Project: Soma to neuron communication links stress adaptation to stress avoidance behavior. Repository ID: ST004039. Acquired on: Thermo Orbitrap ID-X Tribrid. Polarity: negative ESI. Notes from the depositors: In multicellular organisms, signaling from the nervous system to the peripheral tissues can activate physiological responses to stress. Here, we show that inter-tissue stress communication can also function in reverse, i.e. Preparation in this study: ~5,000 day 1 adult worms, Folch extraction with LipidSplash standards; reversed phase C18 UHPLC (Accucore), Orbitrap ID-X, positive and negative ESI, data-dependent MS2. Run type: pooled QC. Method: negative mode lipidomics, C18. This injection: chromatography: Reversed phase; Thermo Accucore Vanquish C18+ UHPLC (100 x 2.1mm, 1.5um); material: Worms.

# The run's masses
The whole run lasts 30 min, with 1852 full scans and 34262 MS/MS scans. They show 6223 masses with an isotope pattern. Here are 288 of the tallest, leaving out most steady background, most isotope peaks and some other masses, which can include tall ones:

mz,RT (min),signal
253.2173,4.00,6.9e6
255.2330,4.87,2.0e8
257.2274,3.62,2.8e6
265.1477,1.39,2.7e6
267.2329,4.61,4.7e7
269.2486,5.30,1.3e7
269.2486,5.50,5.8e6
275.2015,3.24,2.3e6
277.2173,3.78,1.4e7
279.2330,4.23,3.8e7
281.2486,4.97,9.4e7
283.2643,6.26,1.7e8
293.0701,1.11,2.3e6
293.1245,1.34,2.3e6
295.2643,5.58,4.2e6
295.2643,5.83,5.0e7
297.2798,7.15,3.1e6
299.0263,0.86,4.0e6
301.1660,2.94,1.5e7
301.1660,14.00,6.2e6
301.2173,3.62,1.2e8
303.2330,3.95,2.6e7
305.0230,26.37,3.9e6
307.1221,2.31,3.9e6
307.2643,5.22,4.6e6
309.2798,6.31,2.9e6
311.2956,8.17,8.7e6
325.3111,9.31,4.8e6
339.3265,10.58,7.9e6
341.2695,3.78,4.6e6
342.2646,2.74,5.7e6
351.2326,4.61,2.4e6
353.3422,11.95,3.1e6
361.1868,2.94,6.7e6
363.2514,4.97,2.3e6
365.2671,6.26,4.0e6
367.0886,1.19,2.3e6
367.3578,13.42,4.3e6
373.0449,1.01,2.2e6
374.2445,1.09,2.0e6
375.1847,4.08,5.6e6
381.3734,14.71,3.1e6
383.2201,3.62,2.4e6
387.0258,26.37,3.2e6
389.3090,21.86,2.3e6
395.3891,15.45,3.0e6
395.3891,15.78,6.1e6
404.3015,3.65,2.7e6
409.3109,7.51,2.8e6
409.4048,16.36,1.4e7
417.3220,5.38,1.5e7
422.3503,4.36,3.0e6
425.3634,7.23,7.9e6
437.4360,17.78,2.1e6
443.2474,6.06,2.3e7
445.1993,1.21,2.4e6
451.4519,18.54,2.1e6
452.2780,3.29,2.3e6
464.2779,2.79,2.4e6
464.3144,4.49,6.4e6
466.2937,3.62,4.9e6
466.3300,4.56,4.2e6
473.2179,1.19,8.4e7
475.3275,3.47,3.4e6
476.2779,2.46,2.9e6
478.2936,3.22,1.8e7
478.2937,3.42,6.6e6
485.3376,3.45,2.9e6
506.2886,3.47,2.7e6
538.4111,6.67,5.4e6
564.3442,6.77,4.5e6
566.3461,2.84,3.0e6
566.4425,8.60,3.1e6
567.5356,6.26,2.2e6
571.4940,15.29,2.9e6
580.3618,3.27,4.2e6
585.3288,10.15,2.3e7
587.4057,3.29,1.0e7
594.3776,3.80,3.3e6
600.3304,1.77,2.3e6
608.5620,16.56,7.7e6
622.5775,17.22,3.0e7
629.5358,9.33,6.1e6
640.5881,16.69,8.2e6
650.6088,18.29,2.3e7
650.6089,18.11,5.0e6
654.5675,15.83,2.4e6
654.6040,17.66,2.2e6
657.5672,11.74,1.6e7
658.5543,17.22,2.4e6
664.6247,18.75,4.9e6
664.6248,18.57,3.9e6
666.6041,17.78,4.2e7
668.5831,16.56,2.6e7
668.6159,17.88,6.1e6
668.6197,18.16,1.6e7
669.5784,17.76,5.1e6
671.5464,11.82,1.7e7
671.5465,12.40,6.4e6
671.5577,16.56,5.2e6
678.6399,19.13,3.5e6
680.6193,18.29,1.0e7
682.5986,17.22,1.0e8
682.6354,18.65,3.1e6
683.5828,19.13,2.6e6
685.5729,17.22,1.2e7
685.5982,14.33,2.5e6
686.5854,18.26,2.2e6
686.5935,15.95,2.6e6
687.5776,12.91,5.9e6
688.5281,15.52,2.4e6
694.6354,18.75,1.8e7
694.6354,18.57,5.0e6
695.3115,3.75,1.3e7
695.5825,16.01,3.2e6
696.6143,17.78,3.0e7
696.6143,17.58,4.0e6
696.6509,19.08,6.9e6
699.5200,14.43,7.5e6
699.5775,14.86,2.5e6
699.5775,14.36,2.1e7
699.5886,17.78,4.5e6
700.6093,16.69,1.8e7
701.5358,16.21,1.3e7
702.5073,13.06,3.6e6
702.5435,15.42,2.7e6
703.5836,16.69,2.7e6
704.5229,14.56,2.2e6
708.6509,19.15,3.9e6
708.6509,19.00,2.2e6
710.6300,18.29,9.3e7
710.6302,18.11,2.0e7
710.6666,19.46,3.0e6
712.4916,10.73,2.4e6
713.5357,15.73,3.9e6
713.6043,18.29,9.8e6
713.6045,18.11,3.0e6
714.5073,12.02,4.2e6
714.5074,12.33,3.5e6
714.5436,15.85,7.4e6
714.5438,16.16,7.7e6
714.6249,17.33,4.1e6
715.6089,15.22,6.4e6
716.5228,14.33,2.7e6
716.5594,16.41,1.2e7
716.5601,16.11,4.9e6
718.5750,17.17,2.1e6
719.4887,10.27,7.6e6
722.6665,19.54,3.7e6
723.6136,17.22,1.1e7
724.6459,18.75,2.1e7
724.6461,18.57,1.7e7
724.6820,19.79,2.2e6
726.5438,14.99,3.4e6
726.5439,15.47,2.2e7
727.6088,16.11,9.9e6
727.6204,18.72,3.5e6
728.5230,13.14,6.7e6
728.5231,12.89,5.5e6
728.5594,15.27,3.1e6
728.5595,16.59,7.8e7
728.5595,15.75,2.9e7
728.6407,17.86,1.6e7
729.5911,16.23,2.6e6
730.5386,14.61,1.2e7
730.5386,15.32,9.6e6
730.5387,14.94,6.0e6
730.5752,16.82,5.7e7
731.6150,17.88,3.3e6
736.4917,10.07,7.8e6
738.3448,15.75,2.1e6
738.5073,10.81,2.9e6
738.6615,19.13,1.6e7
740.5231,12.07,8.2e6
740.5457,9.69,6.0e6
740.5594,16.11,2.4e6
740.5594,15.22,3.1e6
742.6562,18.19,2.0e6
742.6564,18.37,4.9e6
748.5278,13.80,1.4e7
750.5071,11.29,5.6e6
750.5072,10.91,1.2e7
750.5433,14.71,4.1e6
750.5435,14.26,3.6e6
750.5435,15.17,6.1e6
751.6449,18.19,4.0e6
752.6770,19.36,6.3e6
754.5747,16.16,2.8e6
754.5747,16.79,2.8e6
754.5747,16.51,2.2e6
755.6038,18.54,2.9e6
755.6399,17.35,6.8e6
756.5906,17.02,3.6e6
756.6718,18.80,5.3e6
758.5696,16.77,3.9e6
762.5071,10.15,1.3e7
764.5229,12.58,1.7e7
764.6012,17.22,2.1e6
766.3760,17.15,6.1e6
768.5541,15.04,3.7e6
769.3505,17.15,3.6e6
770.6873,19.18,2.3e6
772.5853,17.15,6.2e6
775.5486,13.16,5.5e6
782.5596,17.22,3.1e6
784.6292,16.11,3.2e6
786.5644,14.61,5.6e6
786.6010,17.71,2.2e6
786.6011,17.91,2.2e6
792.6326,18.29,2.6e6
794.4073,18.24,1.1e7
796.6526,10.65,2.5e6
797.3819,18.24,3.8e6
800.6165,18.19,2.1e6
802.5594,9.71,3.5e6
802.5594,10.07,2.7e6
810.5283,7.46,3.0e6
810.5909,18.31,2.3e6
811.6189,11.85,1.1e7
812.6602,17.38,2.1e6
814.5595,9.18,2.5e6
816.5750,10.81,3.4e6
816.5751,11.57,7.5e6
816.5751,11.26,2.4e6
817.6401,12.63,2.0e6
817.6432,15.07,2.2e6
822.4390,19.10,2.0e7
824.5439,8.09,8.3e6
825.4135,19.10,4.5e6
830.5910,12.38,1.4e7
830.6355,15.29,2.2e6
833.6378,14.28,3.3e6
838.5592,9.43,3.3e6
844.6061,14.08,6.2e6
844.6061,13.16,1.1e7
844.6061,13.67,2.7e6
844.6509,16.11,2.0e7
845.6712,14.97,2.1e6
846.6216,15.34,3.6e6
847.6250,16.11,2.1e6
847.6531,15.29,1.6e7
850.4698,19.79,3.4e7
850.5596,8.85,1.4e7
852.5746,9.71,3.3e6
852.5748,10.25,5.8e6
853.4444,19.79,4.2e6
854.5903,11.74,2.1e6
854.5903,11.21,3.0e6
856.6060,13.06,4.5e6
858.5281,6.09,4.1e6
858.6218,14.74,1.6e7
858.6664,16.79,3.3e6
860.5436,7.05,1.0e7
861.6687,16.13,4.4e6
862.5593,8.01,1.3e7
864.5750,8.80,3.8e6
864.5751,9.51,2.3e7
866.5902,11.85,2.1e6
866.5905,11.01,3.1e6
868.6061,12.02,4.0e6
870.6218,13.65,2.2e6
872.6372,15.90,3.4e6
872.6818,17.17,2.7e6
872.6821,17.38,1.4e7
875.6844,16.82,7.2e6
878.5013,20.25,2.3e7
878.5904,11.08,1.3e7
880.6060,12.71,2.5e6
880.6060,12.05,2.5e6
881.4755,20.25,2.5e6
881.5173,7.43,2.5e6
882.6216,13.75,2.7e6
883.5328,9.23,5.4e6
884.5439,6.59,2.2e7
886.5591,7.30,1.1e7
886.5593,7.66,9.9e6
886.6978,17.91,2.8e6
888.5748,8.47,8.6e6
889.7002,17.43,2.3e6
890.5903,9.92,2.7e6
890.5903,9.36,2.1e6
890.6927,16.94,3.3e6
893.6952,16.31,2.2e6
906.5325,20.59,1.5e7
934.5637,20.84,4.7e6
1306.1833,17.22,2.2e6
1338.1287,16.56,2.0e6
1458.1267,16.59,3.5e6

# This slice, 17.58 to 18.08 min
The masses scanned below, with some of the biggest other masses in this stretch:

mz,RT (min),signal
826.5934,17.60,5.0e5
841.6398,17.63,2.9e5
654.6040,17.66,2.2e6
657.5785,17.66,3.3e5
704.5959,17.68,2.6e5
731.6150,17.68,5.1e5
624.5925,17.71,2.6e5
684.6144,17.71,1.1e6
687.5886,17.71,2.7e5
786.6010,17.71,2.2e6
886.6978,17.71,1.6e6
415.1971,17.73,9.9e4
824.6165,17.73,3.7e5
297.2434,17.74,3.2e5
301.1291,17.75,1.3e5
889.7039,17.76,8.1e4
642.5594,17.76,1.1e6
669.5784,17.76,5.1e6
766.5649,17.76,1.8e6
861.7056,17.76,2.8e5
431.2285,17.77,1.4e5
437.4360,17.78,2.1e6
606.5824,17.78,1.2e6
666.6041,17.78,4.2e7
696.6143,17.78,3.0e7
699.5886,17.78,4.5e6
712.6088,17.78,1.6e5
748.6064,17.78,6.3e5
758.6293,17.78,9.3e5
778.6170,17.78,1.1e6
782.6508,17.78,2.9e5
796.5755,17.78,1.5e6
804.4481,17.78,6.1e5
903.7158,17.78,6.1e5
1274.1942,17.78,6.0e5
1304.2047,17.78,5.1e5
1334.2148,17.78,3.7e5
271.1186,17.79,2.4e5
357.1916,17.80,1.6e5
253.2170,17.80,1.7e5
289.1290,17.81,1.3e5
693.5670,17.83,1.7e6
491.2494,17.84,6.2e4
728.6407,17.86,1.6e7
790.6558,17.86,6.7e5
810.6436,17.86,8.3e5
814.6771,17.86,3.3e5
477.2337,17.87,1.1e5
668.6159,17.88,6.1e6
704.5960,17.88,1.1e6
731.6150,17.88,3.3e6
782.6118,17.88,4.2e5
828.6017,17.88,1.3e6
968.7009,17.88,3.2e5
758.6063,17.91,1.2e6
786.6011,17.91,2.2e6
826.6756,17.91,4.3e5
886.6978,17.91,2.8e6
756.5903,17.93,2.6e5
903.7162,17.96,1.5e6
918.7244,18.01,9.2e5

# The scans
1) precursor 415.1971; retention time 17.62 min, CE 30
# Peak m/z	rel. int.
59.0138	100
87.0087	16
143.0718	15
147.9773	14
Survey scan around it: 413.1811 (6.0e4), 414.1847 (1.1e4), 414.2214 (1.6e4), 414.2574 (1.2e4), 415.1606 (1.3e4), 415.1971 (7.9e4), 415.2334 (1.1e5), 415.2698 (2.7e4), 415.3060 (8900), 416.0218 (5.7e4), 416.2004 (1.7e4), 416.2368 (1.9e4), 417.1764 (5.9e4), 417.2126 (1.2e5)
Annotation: Fragments: 143.0718 C7H11O3-, 87.0087 C3H3O3-, 59.0138 C2H3O2-. Best ion formula, uncertain: C20H31O9-. The spectrum may be mixed.

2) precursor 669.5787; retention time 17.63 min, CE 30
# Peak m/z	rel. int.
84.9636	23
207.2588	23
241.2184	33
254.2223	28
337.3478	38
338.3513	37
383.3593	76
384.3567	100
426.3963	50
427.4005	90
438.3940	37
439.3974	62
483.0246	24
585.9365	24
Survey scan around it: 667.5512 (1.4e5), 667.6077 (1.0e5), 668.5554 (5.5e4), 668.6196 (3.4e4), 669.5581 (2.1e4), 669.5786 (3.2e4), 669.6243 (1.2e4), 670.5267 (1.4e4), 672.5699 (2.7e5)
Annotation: Best ion formula, uncertain: C39H77N2O6-. Another ion of the same compound would help confirm this.

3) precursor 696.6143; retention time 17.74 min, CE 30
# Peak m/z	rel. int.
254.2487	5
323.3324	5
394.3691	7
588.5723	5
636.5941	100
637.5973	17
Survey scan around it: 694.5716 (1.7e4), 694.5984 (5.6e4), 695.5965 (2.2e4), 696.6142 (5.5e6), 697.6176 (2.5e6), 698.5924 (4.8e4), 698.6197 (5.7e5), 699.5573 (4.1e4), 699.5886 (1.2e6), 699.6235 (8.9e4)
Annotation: Assigned product ions: 636.5941 C40H78NO4-, 588.5723 C39H74NO2-, 394.3691 C25H48NO2-, 323.3324 C22H43O-, 254.2487 C16H32NO-. Composition C42H82NO6-; not identified further.

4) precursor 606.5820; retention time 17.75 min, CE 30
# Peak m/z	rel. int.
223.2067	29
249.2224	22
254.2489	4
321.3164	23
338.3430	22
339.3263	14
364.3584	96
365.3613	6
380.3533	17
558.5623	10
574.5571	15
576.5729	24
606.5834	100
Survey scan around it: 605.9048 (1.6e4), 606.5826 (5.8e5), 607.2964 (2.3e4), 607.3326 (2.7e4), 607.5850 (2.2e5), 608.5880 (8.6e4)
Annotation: Composition C39H76NO3-; not identified further. Likely class: Sphingolipids.

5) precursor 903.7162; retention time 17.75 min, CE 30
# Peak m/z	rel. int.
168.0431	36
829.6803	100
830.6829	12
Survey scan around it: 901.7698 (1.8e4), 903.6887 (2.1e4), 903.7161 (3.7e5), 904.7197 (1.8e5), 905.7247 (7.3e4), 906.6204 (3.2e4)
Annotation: Assigned ions: 829.6803 C47H94N2O7P-, 168.0431 C4H11NO4P-. A weak lead: SM 43:1;O3, C48H97N2O7P, [M+CH3COO]-.

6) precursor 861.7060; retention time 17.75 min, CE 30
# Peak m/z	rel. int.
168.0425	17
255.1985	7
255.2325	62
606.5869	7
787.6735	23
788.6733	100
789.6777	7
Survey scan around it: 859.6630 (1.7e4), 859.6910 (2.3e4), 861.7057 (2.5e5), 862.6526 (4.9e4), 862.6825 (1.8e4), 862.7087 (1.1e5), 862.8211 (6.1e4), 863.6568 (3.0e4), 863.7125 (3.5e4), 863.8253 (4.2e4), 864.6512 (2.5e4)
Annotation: Assigned product ions: 255.2325 C16H31O2-, 168.0425 C4H11NO4P-. Composition C48H98N2O8P-; not identified further.

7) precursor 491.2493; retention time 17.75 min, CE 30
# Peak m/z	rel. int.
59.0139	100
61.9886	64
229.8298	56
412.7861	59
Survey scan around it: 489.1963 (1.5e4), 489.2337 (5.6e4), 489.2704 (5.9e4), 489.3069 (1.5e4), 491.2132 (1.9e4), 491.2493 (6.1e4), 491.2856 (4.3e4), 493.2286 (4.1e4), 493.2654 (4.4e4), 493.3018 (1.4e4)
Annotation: Best ion formula, uncertain: C23H39O11-. Another ion of the same compound would help confirm this. Some main peaks are unassigned, so the spectrum may be mixed. The spectrum may be mixed.

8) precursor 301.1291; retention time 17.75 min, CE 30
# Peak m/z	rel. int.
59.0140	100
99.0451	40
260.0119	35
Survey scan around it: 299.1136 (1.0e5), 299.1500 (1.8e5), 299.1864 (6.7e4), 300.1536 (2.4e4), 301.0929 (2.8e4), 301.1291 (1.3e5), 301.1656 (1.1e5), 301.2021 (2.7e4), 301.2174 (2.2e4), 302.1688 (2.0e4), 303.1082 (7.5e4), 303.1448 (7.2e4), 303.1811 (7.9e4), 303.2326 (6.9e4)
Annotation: Assigned ions: 99.0451 C5H7O2-, 59.0140 C2H3O2-. Best ion formula, uncertain: C14H21O7-. The spectrum may be mixed.

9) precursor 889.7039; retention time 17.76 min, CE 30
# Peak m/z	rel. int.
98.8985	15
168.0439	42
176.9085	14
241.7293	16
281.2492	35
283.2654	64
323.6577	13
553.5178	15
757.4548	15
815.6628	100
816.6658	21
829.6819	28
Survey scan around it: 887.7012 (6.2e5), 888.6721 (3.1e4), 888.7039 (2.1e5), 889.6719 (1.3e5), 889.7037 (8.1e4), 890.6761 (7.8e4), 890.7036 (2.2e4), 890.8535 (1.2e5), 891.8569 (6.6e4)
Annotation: Likely the lipid SM 42:1;O3 (C47H95N2O7P, [M+CH3COO]-). A better scan would help confirm this. The spectrum may be mixed.

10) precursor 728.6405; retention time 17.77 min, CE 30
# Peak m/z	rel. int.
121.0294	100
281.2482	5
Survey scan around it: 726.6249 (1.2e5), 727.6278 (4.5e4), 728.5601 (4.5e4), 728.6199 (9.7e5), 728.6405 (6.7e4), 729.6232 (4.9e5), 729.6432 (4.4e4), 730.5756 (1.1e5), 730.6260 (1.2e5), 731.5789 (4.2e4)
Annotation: Ion C43H86NO7-, likely [M+CH3COO]- of C41H83NO5; structure open. The spectrum may be mixed.

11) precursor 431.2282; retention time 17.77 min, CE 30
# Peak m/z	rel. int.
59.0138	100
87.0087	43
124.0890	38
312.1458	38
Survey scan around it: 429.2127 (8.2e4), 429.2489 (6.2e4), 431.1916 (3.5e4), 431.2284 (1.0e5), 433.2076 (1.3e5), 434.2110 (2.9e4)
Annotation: Composition C21H35O9-; not identified further. A better scan would help confirm this.

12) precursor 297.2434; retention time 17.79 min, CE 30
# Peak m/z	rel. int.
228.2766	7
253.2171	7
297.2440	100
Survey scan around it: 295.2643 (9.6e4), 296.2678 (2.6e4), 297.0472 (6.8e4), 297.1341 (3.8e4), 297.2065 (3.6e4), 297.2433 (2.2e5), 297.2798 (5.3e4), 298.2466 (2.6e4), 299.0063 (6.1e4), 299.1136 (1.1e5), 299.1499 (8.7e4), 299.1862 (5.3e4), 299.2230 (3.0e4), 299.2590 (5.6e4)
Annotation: Composition C18H33O3-; not identified further. A better scan would help confirm this.

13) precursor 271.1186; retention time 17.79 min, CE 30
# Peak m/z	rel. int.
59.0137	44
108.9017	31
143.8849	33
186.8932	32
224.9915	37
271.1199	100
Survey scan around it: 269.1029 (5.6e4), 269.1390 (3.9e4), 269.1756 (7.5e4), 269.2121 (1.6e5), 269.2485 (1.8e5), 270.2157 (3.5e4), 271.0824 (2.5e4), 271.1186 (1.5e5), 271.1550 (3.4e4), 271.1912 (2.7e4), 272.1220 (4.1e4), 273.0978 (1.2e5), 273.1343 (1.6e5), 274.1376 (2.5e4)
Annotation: Composition C13H19O6-; not identified further. A better scan would help confirm this.

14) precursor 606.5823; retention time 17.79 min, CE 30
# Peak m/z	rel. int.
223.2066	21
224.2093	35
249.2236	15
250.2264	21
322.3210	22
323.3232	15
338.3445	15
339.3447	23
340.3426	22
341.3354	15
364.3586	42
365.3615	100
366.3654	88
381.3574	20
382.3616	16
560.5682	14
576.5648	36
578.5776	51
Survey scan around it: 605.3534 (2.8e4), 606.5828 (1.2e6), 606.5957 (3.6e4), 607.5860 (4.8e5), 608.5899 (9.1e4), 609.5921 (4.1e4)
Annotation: Assigned ions: 364.3586 C24H46NO-, 223.2066 C15H27O-. Composition C39H76NO3-; not identified further. Some main peaks are unassigned, so the spectrum may be mixed.

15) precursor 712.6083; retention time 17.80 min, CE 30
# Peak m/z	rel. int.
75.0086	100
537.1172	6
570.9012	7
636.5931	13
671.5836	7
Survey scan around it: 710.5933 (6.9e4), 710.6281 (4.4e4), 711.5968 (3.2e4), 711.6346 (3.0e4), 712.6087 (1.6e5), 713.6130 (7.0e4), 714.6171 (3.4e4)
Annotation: Composition C42H82NO7-; not identified further. Another ion of the same compound would help confirm this.

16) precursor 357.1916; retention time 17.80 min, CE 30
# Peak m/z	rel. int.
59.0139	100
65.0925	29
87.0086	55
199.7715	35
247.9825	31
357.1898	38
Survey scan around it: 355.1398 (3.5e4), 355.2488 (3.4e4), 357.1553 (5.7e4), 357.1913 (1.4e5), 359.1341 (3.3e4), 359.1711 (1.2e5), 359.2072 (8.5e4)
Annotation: Assigned product ions: 87.0086 C3H3O3-, 59.0139 C2H3O2-. Best ion formula, uncertain: C18H29O7-.

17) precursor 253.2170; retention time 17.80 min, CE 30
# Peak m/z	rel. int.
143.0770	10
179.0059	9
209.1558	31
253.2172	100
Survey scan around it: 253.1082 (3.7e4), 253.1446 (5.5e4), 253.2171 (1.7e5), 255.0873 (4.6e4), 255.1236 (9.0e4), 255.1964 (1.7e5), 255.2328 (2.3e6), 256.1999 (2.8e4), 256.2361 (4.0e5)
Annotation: Composition C16H29O2-; not identified further. A better scan would help confirm this.

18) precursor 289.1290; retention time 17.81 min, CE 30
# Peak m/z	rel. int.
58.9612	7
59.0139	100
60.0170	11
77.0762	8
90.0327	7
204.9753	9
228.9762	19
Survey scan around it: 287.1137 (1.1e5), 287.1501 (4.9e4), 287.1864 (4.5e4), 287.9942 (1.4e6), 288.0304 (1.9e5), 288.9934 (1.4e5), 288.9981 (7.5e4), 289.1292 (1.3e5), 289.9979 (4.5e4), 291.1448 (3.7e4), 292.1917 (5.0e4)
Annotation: Best ion formula, uncertain: C13H21O7-. A better scan would help confirm this. The spectrum may be mixed.

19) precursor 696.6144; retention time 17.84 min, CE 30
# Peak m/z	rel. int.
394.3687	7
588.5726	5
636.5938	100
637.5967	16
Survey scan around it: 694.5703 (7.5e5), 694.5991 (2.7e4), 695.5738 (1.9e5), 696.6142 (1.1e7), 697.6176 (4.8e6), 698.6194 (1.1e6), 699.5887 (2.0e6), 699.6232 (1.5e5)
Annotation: Peaks explained: 636.5938 C40H78NO4-, 588.5726 C39H74NO2-, 394.3687 C25H48NO2-. Composition C42H82NO6-; not identified further.

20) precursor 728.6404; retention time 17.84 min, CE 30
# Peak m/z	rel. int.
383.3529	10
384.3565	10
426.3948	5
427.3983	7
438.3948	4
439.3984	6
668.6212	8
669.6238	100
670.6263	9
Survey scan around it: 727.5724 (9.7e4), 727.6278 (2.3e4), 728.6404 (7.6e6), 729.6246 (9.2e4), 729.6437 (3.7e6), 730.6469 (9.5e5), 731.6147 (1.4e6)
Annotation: Peaks explained: 668.6212 C41H82NO5-, 426.3948 C26H52NO3-, 383.3529 C24H47O3-. Composition C43H86NO7-; not identified further.

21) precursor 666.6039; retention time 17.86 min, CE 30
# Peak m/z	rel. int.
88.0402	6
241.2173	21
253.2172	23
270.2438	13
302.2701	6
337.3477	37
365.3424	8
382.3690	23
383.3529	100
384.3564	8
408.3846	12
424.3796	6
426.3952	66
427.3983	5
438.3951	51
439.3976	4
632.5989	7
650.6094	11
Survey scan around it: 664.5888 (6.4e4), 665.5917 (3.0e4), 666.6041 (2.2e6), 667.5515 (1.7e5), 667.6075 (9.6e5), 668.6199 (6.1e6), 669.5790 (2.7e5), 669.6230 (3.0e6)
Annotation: Appears at about the same time as scan 15, and the two masses fit one molecule, C41H81NO5, as [M+HCOO]- there and [M-H]- here. The ion is then C41H80NO5-.

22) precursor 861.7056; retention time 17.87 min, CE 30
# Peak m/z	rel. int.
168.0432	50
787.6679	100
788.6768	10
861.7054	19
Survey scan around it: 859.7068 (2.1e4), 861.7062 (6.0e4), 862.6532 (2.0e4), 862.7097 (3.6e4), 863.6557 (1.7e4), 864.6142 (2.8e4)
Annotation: Assigned ions: 787.6679 C45H92N2O6P-, 168.0432 C4H11NO4P-. [M+CH3COO]- of SM 41:0;O2, C46H95N2O6P.

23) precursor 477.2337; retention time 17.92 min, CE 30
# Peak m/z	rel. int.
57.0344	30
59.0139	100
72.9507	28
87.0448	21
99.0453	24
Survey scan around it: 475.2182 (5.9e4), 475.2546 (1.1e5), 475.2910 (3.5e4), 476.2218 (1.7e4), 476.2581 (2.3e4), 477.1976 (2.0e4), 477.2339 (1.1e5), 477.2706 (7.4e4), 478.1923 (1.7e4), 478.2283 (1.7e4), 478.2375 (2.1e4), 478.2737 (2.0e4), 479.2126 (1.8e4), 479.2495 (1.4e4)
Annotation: Assigned ions: 99.0453 C5H7O2-, 87.0448 C4H7O2-, 59.0139 C2H3O2-, 57.0344 C3H5O-. Best ion formula, uncertain: C22H37O11-.

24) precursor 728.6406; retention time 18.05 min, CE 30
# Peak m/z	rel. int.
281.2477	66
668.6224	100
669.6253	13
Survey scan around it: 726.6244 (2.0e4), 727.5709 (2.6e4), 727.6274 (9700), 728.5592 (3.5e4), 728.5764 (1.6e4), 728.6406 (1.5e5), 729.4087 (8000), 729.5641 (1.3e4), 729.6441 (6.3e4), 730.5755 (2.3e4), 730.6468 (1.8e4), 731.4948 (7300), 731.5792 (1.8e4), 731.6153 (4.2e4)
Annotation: Best ion formula, uncertain: C43H86NO7-.

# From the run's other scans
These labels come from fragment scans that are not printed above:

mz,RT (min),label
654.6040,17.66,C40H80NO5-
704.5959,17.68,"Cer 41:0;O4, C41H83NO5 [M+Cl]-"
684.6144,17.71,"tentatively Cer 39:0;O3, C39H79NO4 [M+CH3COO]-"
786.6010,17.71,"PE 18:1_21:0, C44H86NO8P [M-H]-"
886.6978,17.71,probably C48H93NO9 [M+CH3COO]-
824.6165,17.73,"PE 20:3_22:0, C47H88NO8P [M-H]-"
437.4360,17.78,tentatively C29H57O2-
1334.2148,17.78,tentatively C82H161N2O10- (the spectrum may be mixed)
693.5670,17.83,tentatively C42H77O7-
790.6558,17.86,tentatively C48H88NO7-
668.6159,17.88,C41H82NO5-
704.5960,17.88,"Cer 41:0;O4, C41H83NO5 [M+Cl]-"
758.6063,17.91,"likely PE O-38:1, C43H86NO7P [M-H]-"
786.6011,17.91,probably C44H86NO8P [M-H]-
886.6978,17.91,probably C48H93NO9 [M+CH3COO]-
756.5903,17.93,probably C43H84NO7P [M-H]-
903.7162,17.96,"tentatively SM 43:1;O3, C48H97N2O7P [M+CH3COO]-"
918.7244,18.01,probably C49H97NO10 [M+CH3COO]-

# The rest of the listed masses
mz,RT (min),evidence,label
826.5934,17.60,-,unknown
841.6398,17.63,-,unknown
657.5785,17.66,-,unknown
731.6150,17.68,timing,probably [M+NO3]- of the molecule that gives 704.5959 (Cer 41:0;O4)
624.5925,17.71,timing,probably [M-H]- of the molecule that gives 684.6144 (tentatively Cer 39:0;O3)
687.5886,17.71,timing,probably [M+NO3]- of the molecule that gives 684.6144 (tentatively Cer 39:0;O3)
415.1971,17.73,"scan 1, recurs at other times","tentatively C20H31O9- (the spectrum may be mixed) (perhaps background, or a peak's tail)"
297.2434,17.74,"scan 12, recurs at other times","probably C18H33O3- (perhaps background, or a peak's tail)"
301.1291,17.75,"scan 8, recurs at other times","tentatively C14H21O7- (the spectrum may be mixed) (perhaps background, or a peak's tail)"
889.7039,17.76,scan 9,"likely SM 42:1;O3, C47H95N2O7P [M+CH3COO]- (the spectrum may be mixed)"
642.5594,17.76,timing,probably [M+Cl]- of the molecule that gives 666.6041 (C39H77NO3)
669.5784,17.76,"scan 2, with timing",probably [M+NO3]- of the molecule that gives 666.6041 (C39H77NO3)
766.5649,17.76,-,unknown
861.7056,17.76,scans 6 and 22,"SM 41:0;O2, C46H95N2O6P [M+CH3COO]-"
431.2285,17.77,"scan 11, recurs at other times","probably C21H35O9- (perhaps background, or a peak's tail)"
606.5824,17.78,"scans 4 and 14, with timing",probably [M-H]- of the molecule that gives 666.6041 (C39H77NO3)
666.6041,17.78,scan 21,"C41H80NO5-, which with 606.5824, 642.5594 and 669.5784 fits [M+CH3COO]- of C39H77NO3"
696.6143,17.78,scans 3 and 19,"C42H82NO6-, which with 699.5886 and 1274.1942 fits [M+CH3COO]- of C40H79NO4"
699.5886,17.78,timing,probably [M+NO3]- of the molecule that gives 696.6143 (C40H79NO4)
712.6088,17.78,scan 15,"probably C42H82NO7-, which with 748.6064 fits [M+HCOO]- of C41H81NO5"
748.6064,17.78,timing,probably [M-H+CH3COONa]- of the molecule that gives 712.6088 (C41H81NO5)
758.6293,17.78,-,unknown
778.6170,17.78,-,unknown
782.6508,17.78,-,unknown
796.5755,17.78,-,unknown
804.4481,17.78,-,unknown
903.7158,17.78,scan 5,"tentatively SM 43:1;O3, C48H97N2O7P [M+CH3COO]-"
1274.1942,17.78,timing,probably [2M-H]- of the molecule that gives 696.6143 (C40H79NO4)
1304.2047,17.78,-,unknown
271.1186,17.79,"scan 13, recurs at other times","probably C13H19O6- (perhaps background, or a peak's tail)"
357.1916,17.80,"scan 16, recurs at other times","tentatively C18H29O7- (perhaps background, or a peak's tail)"
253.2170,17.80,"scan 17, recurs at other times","probably C16H29O2- (perhaps background, or a peak's tail)"
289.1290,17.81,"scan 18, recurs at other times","tentatively C13H21O7- (the spectrum may be mixed) (perhaps background, or a peak's tail)"
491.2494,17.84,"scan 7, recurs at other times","tentatively C23H39O11- (the spectrum may be mixed) (perhaps background, or a peak's tail)"
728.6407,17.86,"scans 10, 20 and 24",probably C41H83NO5 [M+CH3COO]- (the spectrum may be mixed)
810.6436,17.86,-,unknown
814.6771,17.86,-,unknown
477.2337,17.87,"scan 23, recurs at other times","tentatively C22H37O11- (perhaps background, or a peak's tail)"
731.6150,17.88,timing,probably [M+NO3]- of the molecule that gives 704.5960 (Cer 41:0;O4)
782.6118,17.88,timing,probably [M+CF3COO]- of the molecule that gives 704.5960 (Cer 41:0;O4)
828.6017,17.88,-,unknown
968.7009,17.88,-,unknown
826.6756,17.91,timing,probably [M-H]- of the molecule that gives 886.6978 (C48H93NO9)

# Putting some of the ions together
- At 17.68 min, 2 masses probably come from one molecule, Cer 41:0;O4 (C41H83NO5): 704.5959 [M+Cl]- and 731.6150 [M+NO3]-.
- At 17.71 min, 3 masses probably come from one molecule, tentatively Cer 39:0;O3 (C39H79NO4): 684.6144 [M+CH3COO]-, 624.5925 [M-H]- and 687.5886 [M+NO3]-.
- At 17.78 min, 4 masses probably come from one molecule, C39H77NO3: 666.6041 [M+CH3COO]-, 606.5824 [M-H]-, 642.5594 [M+Cl]- and 669.5784 [M+NO3]-.
- At 17.78 min, 3 masses probably come from one molecule, C40H79NO4: 696.6143 [M+CH3COO]-, 699.5886 [M+NO3]- and 1274.1942 [2M-H]-.
- At 17.78 min, 2 masses probably come from one molecule, C41H81NO5: 712.6088 [M+HCOO]- and 748.6064 [M-H+CH3COONa]-.
- At 17.88 min, 3 masses probably come from one molecule, Cer 41:0;O4 (C41H83NO5): 704.5960 [M+Cl]-, 731.6150 [M+NO3]- and 782.6118 [M+CF3COO]-.
- At 17.91 min, 2 masses probably come from one molecule, C48H93NO9: 886.6978 [M+CH3COO]- and 826.6756 [M-H]-.